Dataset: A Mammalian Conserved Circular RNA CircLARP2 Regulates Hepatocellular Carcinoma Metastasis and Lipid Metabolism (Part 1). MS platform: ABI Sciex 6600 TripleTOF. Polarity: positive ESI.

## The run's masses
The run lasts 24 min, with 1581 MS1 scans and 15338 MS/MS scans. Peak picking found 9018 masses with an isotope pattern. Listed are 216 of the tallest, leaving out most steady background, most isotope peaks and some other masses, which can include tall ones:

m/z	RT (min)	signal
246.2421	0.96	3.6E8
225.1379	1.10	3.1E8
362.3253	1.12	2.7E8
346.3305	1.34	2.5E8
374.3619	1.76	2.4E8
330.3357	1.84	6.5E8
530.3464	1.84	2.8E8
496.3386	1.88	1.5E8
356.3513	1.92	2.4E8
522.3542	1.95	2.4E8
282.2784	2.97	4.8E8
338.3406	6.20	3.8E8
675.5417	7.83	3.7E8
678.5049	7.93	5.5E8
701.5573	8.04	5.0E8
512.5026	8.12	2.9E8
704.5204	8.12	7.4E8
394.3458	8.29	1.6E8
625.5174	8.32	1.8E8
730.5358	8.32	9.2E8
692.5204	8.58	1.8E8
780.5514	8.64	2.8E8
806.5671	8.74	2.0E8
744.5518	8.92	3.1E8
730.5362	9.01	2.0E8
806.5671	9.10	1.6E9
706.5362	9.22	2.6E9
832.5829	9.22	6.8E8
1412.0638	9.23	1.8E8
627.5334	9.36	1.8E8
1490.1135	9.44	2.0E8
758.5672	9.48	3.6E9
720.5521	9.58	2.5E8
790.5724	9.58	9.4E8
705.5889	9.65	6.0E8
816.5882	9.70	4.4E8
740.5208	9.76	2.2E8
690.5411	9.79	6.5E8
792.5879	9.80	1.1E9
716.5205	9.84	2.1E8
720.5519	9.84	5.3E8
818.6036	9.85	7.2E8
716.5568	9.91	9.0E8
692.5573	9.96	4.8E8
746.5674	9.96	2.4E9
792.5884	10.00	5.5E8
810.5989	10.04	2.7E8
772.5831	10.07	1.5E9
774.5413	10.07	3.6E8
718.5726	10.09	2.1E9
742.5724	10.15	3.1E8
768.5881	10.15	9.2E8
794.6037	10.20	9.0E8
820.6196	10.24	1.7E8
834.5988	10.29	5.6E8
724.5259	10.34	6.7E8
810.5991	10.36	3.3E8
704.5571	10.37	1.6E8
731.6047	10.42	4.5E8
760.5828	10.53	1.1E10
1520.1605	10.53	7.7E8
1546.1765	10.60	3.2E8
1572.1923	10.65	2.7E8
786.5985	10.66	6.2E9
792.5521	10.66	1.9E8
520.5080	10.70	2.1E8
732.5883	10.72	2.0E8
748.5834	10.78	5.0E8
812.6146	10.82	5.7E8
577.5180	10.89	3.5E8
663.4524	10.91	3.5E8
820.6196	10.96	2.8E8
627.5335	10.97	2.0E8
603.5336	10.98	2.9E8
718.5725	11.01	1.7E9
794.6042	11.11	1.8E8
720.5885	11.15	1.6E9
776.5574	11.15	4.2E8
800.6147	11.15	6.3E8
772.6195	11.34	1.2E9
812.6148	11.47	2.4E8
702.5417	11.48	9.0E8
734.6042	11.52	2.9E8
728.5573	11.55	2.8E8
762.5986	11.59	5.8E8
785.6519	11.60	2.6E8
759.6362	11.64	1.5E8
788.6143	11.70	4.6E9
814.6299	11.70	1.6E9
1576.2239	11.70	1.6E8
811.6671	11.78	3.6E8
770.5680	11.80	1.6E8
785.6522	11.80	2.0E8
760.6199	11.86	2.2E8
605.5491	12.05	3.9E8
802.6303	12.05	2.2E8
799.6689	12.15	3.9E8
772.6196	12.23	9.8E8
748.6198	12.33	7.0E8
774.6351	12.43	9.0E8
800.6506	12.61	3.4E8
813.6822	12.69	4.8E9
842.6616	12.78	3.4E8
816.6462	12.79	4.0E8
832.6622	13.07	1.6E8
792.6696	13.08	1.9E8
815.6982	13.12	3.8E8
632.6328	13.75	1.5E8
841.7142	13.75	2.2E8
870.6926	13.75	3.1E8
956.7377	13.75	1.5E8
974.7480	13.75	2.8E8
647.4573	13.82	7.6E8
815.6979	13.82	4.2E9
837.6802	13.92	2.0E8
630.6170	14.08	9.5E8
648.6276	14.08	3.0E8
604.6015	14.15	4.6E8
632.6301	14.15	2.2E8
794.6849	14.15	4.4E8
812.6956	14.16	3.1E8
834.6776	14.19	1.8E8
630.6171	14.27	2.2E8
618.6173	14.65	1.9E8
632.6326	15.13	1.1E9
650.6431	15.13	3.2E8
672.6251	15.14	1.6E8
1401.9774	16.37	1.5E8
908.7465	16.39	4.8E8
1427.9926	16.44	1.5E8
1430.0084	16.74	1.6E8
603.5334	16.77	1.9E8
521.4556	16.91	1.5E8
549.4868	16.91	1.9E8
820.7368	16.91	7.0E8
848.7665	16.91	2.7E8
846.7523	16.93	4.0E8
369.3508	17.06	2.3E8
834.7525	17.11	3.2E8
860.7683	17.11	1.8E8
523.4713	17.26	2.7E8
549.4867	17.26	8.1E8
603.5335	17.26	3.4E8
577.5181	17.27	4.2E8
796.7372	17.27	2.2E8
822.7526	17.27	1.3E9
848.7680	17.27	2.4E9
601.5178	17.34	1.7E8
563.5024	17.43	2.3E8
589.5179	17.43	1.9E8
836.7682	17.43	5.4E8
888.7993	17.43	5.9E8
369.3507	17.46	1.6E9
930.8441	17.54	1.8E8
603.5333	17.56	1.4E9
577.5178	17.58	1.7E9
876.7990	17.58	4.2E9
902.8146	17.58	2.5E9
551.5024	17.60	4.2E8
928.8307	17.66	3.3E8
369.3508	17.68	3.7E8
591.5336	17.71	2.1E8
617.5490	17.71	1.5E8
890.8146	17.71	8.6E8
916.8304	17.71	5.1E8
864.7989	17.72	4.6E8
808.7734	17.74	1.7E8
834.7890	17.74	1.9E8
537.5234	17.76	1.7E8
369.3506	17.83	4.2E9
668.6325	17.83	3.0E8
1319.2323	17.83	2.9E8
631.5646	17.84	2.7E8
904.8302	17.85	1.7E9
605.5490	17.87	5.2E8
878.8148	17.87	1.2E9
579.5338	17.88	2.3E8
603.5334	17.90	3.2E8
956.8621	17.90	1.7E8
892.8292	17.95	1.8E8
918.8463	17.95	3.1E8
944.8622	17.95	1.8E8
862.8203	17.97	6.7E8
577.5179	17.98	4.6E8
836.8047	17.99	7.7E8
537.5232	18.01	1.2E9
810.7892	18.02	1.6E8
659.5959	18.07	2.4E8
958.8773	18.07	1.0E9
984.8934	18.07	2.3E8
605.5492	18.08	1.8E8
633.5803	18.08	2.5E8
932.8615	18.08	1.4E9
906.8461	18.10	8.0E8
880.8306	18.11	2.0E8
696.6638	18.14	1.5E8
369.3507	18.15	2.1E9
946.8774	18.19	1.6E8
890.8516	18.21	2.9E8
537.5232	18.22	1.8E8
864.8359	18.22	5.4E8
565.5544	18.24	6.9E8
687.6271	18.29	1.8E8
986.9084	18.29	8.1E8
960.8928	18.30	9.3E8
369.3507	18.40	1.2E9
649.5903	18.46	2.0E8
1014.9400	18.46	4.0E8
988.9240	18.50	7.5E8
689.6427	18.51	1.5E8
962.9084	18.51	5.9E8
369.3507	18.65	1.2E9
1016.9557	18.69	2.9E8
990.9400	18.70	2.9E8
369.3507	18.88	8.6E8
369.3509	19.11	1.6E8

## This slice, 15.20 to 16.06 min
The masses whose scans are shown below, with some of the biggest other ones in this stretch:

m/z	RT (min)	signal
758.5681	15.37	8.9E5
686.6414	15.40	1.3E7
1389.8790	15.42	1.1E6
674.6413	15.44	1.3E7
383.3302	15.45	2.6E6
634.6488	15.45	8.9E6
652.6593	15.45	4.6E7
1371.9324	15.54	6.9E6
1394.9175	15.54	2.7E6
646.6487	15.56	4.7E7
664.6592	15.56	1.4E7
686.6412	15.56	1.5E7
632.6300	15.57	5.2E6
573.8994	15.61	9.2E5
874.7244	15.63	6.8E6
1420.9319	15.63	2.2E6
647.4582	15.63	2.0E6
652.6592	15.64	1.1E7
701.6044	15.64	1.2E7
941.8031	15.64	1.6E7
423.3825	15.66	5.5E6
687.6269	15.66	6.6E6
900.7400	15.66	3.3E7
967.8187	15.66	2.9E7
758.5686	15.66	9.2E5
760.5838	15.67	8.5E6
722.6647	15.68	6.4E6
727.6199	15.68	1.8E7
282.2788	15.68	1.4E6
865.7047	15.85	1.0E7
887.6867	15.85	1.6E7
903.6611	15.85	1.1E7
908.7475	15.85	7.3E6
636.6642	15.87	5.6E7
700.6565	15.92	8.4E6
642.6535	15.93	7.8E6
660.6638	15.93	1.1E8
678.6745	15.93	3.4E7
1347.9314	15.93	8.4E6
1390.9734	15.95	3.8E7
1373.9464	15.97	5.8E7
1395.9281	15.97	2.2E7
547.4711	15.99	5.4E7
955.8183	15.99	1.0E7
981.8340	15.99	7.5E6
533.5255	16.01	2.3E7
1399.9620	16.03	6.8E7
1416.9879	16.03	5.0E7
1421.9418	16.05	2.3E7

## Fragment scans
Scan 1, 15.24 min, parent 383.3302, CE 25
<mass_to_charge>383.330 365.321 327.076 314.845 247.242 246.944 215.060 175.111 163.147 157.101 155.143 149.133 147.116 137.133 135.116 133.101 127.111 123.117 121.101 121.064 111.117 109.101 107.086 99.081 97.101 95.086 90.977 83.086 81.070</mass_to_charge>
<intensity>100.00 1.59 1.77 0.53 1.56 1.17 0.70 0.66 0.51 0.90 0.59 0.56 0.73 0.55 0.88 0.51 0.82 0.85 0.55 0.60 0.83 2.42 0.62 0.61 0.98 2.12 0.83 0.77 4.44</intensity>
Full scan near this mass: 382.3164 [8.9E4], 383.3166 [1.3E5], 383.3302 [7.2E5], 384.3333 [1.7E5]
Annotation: Ion formula C27H43O+; adduct and structure open. Class: Steroids and steroid derivatives.
Peak formulas, by exact mass: 81.070 C6H9+ | 83.086 C6H11+ | 95.086 C7H11+ | 97.101 C7H13+ | 99.081 C6H11O+ | 107.086 C8H11+ | 109.101 C8H13+ | 111.117 C8H15+ | 121.064 C8H9O+ | 121.101 C9H13+ | 123.117 C9H15+ | 127.111 C8H15O+ | 133.101 C10H13+ | 135.116 C10H15+ | 137.133 C10H17+ | 147.116 C11H15+ | 149.133 C11H17+ | 155.143 C10H19O+ | 157.101 C12H13+ | 163.147 C12H19+ | 175.111 C12H15O+ | 247.242 C18H31+ | 365.321 C27H41+ | 383.330 C27H43O+ precursor
Possible structures (probability): 3,5-cholestadien-7-one, CC(C)CCCC(C)C1CCC2C3C(=O)C=C4C=CCCC4(C)C3CCC12C as [M+H]+: 0.14 | Cholest-4,6-Dien-3-One, CC(C)CCCC(C)C1CCC2C3C=CC4=CC(=O)CCC4(C)C3CCC12C as [M+H]+: 0.14 | CC(C)CCCC(C)C1CCC2C3C(C=O)=C4C=CCCC4(C)C3CCC12C as [M+H]+: 0.04 | 7-Oxocholesterol, CC(C)CCCC(C)C1CCC2C3C(=O)C=C4CC(O)CCC4(C)C3CCC12C as [M+H-H2O]+: 0.04 | other: 0.64

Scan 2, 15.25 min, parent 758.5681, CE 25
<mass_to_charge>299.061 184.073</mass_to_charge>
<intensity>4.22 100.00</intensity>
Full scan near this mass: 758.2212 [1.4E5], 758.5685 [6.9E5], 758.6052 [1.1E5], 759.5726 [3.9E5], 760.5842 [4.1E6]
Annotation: Lipid: PC 34:2 (C42H80NO8P, [M+H]+).
Peak formulas, by exact mass: 184.073 C5H15NO4P+

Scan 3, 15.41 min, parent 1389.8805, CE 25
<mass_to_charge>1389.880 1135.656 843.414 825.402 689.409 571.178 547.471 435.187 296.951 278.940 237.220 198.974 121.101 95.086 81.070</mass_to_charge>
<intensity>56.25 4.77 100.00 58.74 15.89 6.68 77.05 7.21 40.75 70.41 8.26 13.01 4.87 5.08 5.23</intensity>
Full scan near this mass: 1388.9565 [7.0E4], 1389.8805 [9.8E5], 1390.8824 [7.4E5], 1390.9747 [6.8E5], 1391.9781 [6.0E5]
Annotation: Fragments with one fitting formula: 95.086 C7H11+, 81.070 C6H9+.

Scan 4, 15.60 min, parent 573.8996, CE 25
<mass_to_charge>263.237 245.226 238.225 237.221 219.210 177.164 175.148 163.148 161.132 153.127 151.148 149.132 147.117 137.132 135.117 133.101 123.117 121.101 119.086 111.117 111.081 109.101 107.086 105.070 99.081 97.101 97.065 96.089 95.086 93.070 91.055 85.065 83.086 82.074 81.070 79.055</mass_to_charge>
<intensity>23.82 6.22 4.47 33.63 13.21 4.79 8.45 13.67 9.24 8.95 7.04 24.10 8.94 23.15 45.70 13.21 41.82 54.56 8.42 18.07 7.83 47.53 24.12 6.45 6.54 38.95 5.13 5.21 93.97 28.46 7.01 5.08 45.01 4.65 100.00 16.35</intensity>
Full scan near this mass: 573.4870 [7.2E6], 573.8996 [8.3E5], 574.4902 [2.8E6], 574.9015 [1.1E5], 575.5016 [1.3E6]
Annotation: Fragments with one fitting formula: 163.148 C12H19+, 161.132 C12H17+, 153.127 C10H17O+, 151.148 C11H19+, 149.132 C11H17+, 147.117 C11H15+, 137.132 C10H17+, 135.117 C10H15+, 133.101 C10H13+, 123.117 C9H15+, 121.101 C9H13+, 119.086 C9H11+, 111.117 C8H15+, 111.081 C7H11O+, 109.101 C8H13+, 107.086 C8H11+, 105.070 C8H9+, 99.081 C6H11O+, 97.101 C7H13+, 97.065 C6H9O+, 95.086 C7H11+, 93.070 C7H9+, 91.055 C7H7+, 85.065 C5H9O+, 83.086 C6H11+, 81.070 C6H9+, 79.055 C6H7+. The spectrum may be mixed.

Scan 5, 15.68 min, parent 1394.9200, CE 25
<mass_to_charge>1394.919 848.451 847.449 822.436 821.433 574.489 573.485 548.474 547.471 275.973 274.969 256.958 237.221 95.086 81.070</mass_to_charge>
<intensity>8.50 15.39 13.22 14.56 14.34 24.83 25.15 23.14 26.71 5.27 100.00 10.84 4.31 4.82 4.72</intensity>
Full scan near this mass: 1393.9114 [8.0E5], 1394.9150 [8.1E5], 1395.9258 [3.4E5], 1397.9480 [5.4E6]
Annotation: Best ion formula, uncertain: C75H136NaO17P2+. What was isolated is the M+1 isotope of that ion.

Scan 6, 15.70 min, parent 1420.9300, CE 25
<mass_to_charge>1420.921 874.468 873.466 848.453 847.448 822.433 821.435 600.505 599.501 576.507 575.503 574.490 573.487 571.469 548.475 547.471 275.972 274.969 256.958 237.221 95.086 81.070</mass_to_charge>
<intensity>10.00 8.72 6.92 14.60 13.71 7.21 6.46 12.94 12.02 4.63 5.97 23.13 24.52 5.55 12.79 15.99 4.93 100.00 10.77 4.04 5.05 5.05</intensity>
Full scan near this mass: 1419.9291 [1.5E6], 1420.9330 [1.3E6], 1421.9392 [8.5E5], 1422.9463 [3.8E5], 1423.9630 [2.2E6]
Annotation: Fragments with one fitting formula: 95.086 C7H11+, 81.070 C6H9+.

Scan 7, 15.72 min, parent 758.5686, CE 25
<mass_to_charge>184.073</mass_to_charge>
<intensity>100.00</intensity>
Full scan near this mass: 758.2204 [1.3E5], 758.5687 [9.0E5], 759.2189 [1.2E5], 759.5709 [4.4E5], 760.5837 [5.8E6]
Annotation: [M+H]+ of PC 34:2, C42H80NO8P (rule-based lipid annotation). Only the total of carbons and double bonds is known.
Peak formulas, by exact mass: 184.073 C5H15NO4P+

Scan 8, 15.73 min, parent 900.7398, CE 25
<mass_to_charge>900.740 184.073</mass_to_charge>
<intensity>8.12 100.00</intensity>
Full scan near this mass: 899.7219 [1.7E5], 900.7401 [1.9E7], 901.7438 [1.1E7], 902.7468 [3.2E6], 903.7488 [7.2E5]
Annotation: Ion C52H103NO8P+, likely [M+H]+ of C52H102NO8P; structure open. Class: Glycerophospholipids.
Peak formulas, by exact mass: 184.073 C5H15NO4P+ | 900.740 C52H103NO8P+ precursor

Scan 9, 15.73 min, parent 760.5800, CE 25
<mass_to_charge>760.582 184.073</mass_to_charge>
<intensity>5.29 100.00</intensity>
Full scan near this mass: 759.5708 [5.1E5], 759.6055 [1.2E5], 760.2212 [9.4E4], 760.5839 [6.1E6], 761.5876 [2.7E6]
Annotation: Ion C42H83NO8P+, likely [M+H]+ of C42H82NO8P; structure open. Class: Glycerophospholipids.
Peak formulas, by exact mass: 184.073 C5H15NO4P+ | 760.582 C42H83NO8P+ precursor

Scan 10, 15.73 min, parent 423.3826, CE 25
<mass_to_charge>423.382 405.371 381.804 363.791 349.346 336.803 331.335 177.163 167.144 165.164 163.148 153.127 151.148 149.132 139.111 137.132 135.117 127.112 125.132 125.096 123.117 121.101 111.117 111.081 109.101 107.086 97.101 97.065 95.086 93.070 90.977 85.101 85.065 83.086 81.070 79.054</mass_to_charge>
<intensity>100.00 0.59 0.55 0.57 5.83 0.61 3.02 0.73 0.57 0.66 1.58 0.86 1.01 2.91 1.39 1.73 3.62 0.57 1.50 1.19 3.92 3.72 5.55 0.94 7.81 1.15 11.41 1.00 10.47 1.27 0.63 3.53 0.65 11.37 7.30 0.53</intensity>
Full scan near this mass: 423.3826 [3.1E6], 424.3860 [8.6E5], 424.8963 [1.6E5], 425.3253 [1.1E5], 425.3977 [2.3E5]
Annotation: Ion formula C27H51O3+; adduct and structure open. Class: Glycerolipids.
Peak formulas, by exact mass: 79.054 C6H7+ | 81.070 C6H9+ | 83.086 C6H11+ | 85.065 C5H9O+ | 85.101 C6H13+ | 93.070 C7H9+ | 95.086 C7H11+ | 97.065 C6H9O+ | 97.101 C7H13+ | 107.086 C8H11+ | 109.101 C8H13+ | 111.081 C7H11O+ | 111.117 C8H15+ | 121.101 C9H13+ | 123.117 C9H15+ | 125.096 C8H13O+ | 125.132 C9H17+ | 127.112 C8H15O+ | 135.117 C10H15+ | 137.132 C10H17+ | 139.111 C9H15O+ | 149.132 C11H17+ | 151.148 C11H19+ | 153.127 C10H17O+ | 163.148 C12H19+ | 165.164 C12H21+ | 167.144 C11H19O+ | 177.163 C13H21+ | 349.346 C24H45O+ | 423.382 C27H51O3+ precursor

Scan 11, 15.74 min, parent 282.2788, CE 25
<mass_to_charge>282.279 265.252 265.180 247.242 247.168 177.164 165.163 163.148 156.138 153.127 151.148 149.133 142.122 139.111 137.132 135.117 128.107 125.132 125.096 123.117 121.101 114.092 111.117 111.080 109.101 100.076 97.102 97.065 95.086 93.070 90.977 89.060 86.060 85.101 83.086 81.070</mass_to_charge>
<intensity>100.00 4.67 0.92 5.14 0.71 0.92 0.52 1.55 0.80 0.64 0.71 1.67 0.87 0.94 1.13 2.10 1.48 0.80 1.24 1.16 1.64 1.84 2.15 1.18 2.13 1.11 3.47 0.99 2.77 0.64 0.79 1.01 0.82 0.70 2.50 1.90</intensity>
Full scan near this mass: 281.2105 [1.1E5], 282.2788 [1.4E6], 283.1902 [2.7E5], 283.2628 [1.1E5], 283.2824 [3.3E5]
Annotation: Ion formula C18H36NO+; adduct and structure open. Class: Fatty Acyls.
Peak formulas, by exact mass: 81.070 C6H9+ | 83.086 C6H11+ | 85.101 C6H13+ | 86.060 C4H8NO+ | 93.070 C7H9+ | 95.086 C7H11+ | 97.065 C6H9O+ | 97.102 C7H13+ | 100.076 C5H10NO+ | 109.101 C8H13+ | 111.080 C7H11O+ | 111.117 C8H15+ | 114.092 C6H12NO+ | 121.101 C9H13+ | 123.117 C9H15+ | 125.096 C8H13O+ | 125.132 C9H17+ | 128.107 C7H14NO+ | 135.117 C10H15+ | 137.132 C10H17+ | 139.111 C9H15O+ | 142.122 C8H16NO+ | 149.133 C11H17+ | 151.148 C11H19+ | 156.138 C9H18NO+ | 165.163 C12H21+ | 247.242 C18H31+ | 265.252 C18H33O+ | 282.279 C18H36NO+ precursor

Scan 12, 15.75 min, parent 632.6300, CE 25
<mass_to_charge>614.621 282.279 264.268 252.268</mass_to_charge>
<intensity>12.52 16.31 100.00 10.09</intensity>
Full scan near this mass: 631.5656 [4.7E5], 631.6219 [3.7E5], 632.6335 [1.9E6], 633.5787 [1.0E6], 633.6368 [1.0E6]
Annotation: Level 3: Cer 18:1;O2/24:0 | C42H83NO3 | [M+H-H2O]+.
Peak formulas, by exact mass: 252.268 C17H34N+ | 264.268 C18H34N+ | 282.279 C18H36NO+

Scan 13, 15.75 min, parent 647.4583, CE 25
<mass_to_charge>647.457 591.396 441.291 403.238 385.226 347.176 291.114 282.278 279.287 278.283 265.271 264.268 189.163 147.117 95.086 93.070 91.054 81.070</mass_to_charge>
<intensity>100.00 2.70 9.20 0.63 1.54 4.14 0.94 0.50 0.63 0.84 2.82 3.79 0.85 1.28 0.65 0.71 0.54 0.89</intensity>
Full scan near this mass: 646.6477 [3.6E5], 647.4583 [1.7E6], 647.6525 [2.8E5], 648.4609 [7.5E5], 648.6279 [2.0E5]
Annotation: Ion C42H64O3P+, likely [M+H]+ of C42H63O3P; structure open. Class: Benzene and substituted derivatives.
Peak formulas, by exact mass: 81.070 C6H9+ | 91.054 C7H7+ | 93.070 C7H9+ | 95.086 C7H11+ | 147.117 C11H15+ | 189.163 C14H21+ | 291.114 C16H20O3P+ | 347.176 C20H28O3P+ | 591.396 C38H56O3P+ | 647.457 C42H64O3P+ precursor
Possible structures for C42H63O3P [M+H]+ (probability): Irgafos 168, CC(C)(C)c1ccc(OP(Oc2ccc(C(C)(C)C)cc2C(C)(C)C)Oc2ccc(C(C)(C)C)cc2C(C)(C)C)c(C(C)(C)C)c1: 0.20 | tris(3,5-ditert-butylphenyl) phosphite, CC(C)(C)c1cc(OP(Oc2cc(C(C)(C)C)cc(C(C)(C)C)c2)Oc2cc(C(C)(C)C)cc(C(C)(C)C)c2)cc(C(C)(C)C)c1: 0.03 | other: 0.77

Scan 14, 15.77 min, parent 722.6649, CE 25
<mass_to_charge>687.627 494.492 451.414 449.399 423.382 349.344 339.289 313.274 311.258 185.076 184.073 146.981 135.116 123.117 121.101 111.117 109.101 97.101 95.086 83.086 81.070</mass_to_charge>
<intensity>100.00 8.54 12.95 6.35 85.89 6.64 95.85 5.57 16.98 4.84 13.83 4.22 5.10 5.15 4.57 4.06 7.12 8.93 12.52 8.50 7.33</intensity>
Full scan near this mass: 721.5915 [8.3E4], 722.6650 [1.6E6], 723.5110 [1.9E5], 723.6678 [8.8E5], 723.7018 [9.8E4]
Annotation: DG 18:1_24:1, C45H84O5, [M+NH4]+; diacylglycerol by its class-specific fragments.
Peak formulas, by exact mass: 81.070 C6H9+ | 83.086 C6H11+ | 95.086 C7H11+ | 97.101 C7H13+ | 109.101 C8H13+ | 111.117 C8H15+ | 121.101 C9H13+ | 123.117 C9H15+ | 135.116 C10H15+ | 311.258 C19H35O3+ | 313.274 C19H37O3+ | 339.289 C21H39O3+ | 423.382 C27H51O3+ | 449.399 C29H53O3+ | 451.414 C29H55O3+ | 494.492 C32H64NO2+ | 687.627 C45H83O4+

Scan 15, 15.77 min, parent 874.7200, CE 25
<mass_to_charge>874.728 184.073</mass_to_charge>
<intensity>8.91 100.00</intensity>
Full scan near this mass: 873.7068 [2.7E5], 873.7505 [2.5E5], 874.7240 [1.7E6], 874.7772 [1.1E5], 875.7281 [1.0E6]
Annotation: Ion C50H101NO8P+, likely [M+H]+ of C50H100NO8P; structure open. Class: Glycerophospholipids.
Peak formulas, by exact mass: 184.073 C5H15NO4P+ | 874.728 C50H101NO8P+ precursor

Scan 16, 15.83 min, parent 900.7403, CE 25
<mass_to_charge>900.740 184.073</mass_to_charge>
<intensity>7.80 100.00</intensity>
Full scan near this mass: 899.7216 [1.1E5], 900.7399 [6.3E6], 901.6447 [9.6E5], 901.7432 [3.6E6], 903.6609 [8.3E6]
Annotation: Ion C52H103NO8P+, likely [M+H]+ of C52H102NO8P; structure open. Class: Glycerophospholipids.
Peak formulas, by exact mass: 184.073 C5H15NO4P+ | 900.740 C52H103NO8P+ precursor

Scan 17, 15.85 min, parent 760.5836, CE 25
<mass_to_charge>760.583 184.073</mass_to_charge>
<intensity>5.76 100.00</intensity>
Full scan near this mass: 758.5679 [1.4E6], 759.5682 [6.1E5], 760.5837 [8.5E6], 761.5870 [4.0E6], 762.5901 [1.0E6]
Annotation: Ion C42H83NO8P+, likely [M+H]+ of C42H82NO8P; structure open. Class: Glycerophospholipids.
Peak formulas, by exact mass: 184.073 C5H15NO4P+ | 760.583 C42H83NO8P+ precursor

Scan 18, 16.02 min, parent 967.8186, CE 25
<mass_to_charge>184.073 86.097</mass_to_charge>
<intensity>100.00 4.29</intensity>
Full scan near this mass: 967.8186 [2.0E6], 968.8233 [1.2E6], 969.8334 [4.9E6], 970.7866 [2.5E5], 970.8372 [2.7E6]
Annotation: Best ion formula, uncertain: C57H112N2O7P+.
Peak formulas, by exact mass: 86.097 C5H12N+ | 184.073 C5H15NO4P+

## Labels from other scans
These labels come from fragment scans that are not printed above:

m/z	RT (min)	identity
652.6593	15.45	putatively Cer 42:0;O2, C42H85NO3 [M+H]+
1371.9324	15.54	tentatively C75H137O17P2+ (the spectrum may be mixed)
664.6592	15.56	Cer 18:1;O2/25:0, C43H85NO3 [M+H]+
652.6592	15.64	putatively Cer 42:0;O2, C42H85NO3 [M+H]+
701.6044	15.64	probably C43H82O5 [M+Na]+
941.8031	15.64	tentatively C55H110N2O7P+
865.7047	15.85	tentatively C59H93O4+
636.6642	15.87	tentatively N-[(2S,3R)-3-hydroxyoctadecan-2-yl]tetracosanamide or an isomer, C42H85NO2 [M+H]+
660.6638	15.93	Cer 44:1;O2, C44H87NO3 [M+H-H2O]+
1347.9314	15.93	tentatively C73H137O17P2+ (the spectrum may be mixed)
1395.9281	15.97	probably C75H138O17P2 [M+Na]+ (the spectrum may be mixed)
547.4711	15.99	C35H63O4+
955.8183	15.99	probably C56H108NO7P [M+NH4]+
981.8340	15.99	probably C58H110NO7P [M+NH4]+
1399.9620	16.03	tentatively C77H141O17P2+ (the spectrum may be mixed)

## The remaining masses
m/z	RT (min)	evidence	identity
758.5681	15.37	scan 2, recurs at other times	PC 34:2, C42H80NO8P [M+H]+ (perhaps background, or a peak's tail)
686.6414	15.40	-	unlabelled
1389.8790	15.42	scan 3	unlabelled
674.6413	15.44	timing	probably [M+Na]+ of the molecule that gives 652.6593 (putatively Cer 42:0;O2)
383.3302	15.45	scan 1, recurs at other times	C27H43O+ (perhaps background, or a peak's tail)
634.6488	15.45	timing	probably [M+H-H2O]+ of the molecule that gives 652.6593 (putatively Cer 42:0;O2)
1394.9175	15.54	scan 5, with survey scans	probably an isotope peak of 1393.9133
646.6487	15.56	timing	probably [M+H-H2O]+ of the molecule that gives 664.6592 (Cer 18:1;O2/25:0)
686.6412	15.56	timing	probably [M+Na]+ of the molecule that gives 664.6592 (Cer 18:1;O2/25:0)
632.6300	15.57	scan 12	Cer 18:1;O2/24:0, C42H83NO3 [M+H-H2O]+
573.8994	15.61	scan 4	unlabelled
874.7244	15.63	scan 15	probably C50H100NO8P [M+H]+
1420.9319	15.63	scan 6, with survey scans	probably an isotope peak of 1419.9281
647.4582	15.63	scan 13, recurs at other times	probably C42H63O3P [M+H]+ (perhaps background, or a peak's tail)
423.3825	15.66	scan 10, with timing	C27H51O3+, probably an in-source fragment of the molecule that gives 722.6647 (DG 18:1_24:1)
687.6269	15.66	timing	probably [M+H-H2O]+ of the molecule that gives 722.6647 (DG 18:1_24:1)
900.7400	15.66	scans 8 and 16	probably C52H102NO8P [M+H]+
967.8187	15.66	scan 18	tentatively C57H112N2O7P+
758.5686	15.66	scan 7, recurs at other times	PC 34:2, C42H80NO8P [M+H]+ (perhaps background, or a peak's tail)
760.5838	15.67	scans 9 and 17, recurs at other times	probably C42H82NO8P [M+H]+ (perhaps background, or a peak's tail)
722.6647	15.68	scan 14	DG 18:1_24:1, C45H84O5 [M+NH4]+
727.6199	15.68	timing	probably [M+Na]+ of the molecule that gives 722.6647 (DG 18:1_24:1)
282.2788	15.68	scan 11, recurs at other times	C18H36NO+ (perhaps background, or a peak's tail)
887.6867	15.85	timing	probably [M+Na]+ of the molecule that gives 865.7047 (tentatively C59H92O4)
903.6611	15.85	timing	probably [M+K]+ of the molecule that gives 865.7047 (tentatively C59H92O4)
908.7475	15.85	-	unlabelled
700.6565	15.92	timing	probably [M+Na]+ of the molecule that gives 660.6638 (Cer 44:1;O2)
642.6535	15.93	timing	probably [M+H-2H2O]+ of the molecule that gives 660.6638 (Cer 44:1;O2)
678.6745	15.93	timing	probably [M+H]+ of the molecule that gives 660.6638 (Cer 44:1;O2)
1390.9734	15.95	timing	probably [M+NH4]+ of the molecule that gives 1395.9281 (C75H138O17P2)
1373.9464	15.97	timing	probably [M+H]+ of the molecule that gives 1395.9281 (C75H138O17P2)
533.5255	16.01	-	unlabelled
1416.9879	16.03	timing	probably [M+NH4]+ of the molecule that gives 1399.9620 (tentatively C77H140O17P2)
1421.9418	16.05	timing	probably [M+Na]+ of the molecule that gives 1399.9620 (tentatively C77H140O17P2)

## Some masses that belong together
- At 15.45 min, 3 masses probably come from one molecule, putatively Cer 42:0;O2 (C42H85NO3): 652.6593 [M+H]+, 674.6413 [M+Na]+ and 634.6488 [M+H-H2O]+.
- At 15.56 min, 3 masses probably come from one molecule, Cer 18:1;O2/25:0 (C43H85NO3): 664.6592 [M+H]+, 686.6412 [M+Na]+ and 646.6487 [M+H-H2O]+.
- At 15.68 min, 4 masses probably come from one molecule, DG 18:1_24:1 (C45H84O5): 722.6647 [M+NH4]+, 727.6199 [M+Na]+, 687.6269 [M+H-H2O]+ and 423.3825 fragment.
- At 15.85 min, 3 masses probably come from one molecule, C59H92O4: 865.7047 [M+H]+, 887.6867 [M+Na]+ and 903.6611 [M+K]+.
- At 15.93 min, 4 masses probably come from one molecule, Cer 44:1;O2 (C44H87NO3): 660.6638 [M+H-H2O]+, 678.6745 [M+H]+, 700.6565 [M+Na]+ and 642.6535 [M+H-2H2O]+.
- At 15.97 min, 3 masses probably come from one molecule, C75H138O17P2: 1395.9281 [M+Na]+, 1373.9464 [M+H]+ and 1390.9734 [M+NH4]+.
- At 16.03 min, 3 masses probably come from one molecule, C77H140O17P2: 1399.9620 [M+H]+, 1421.9418 [M+Na]+ and 1416.9879 [M+NH4]+.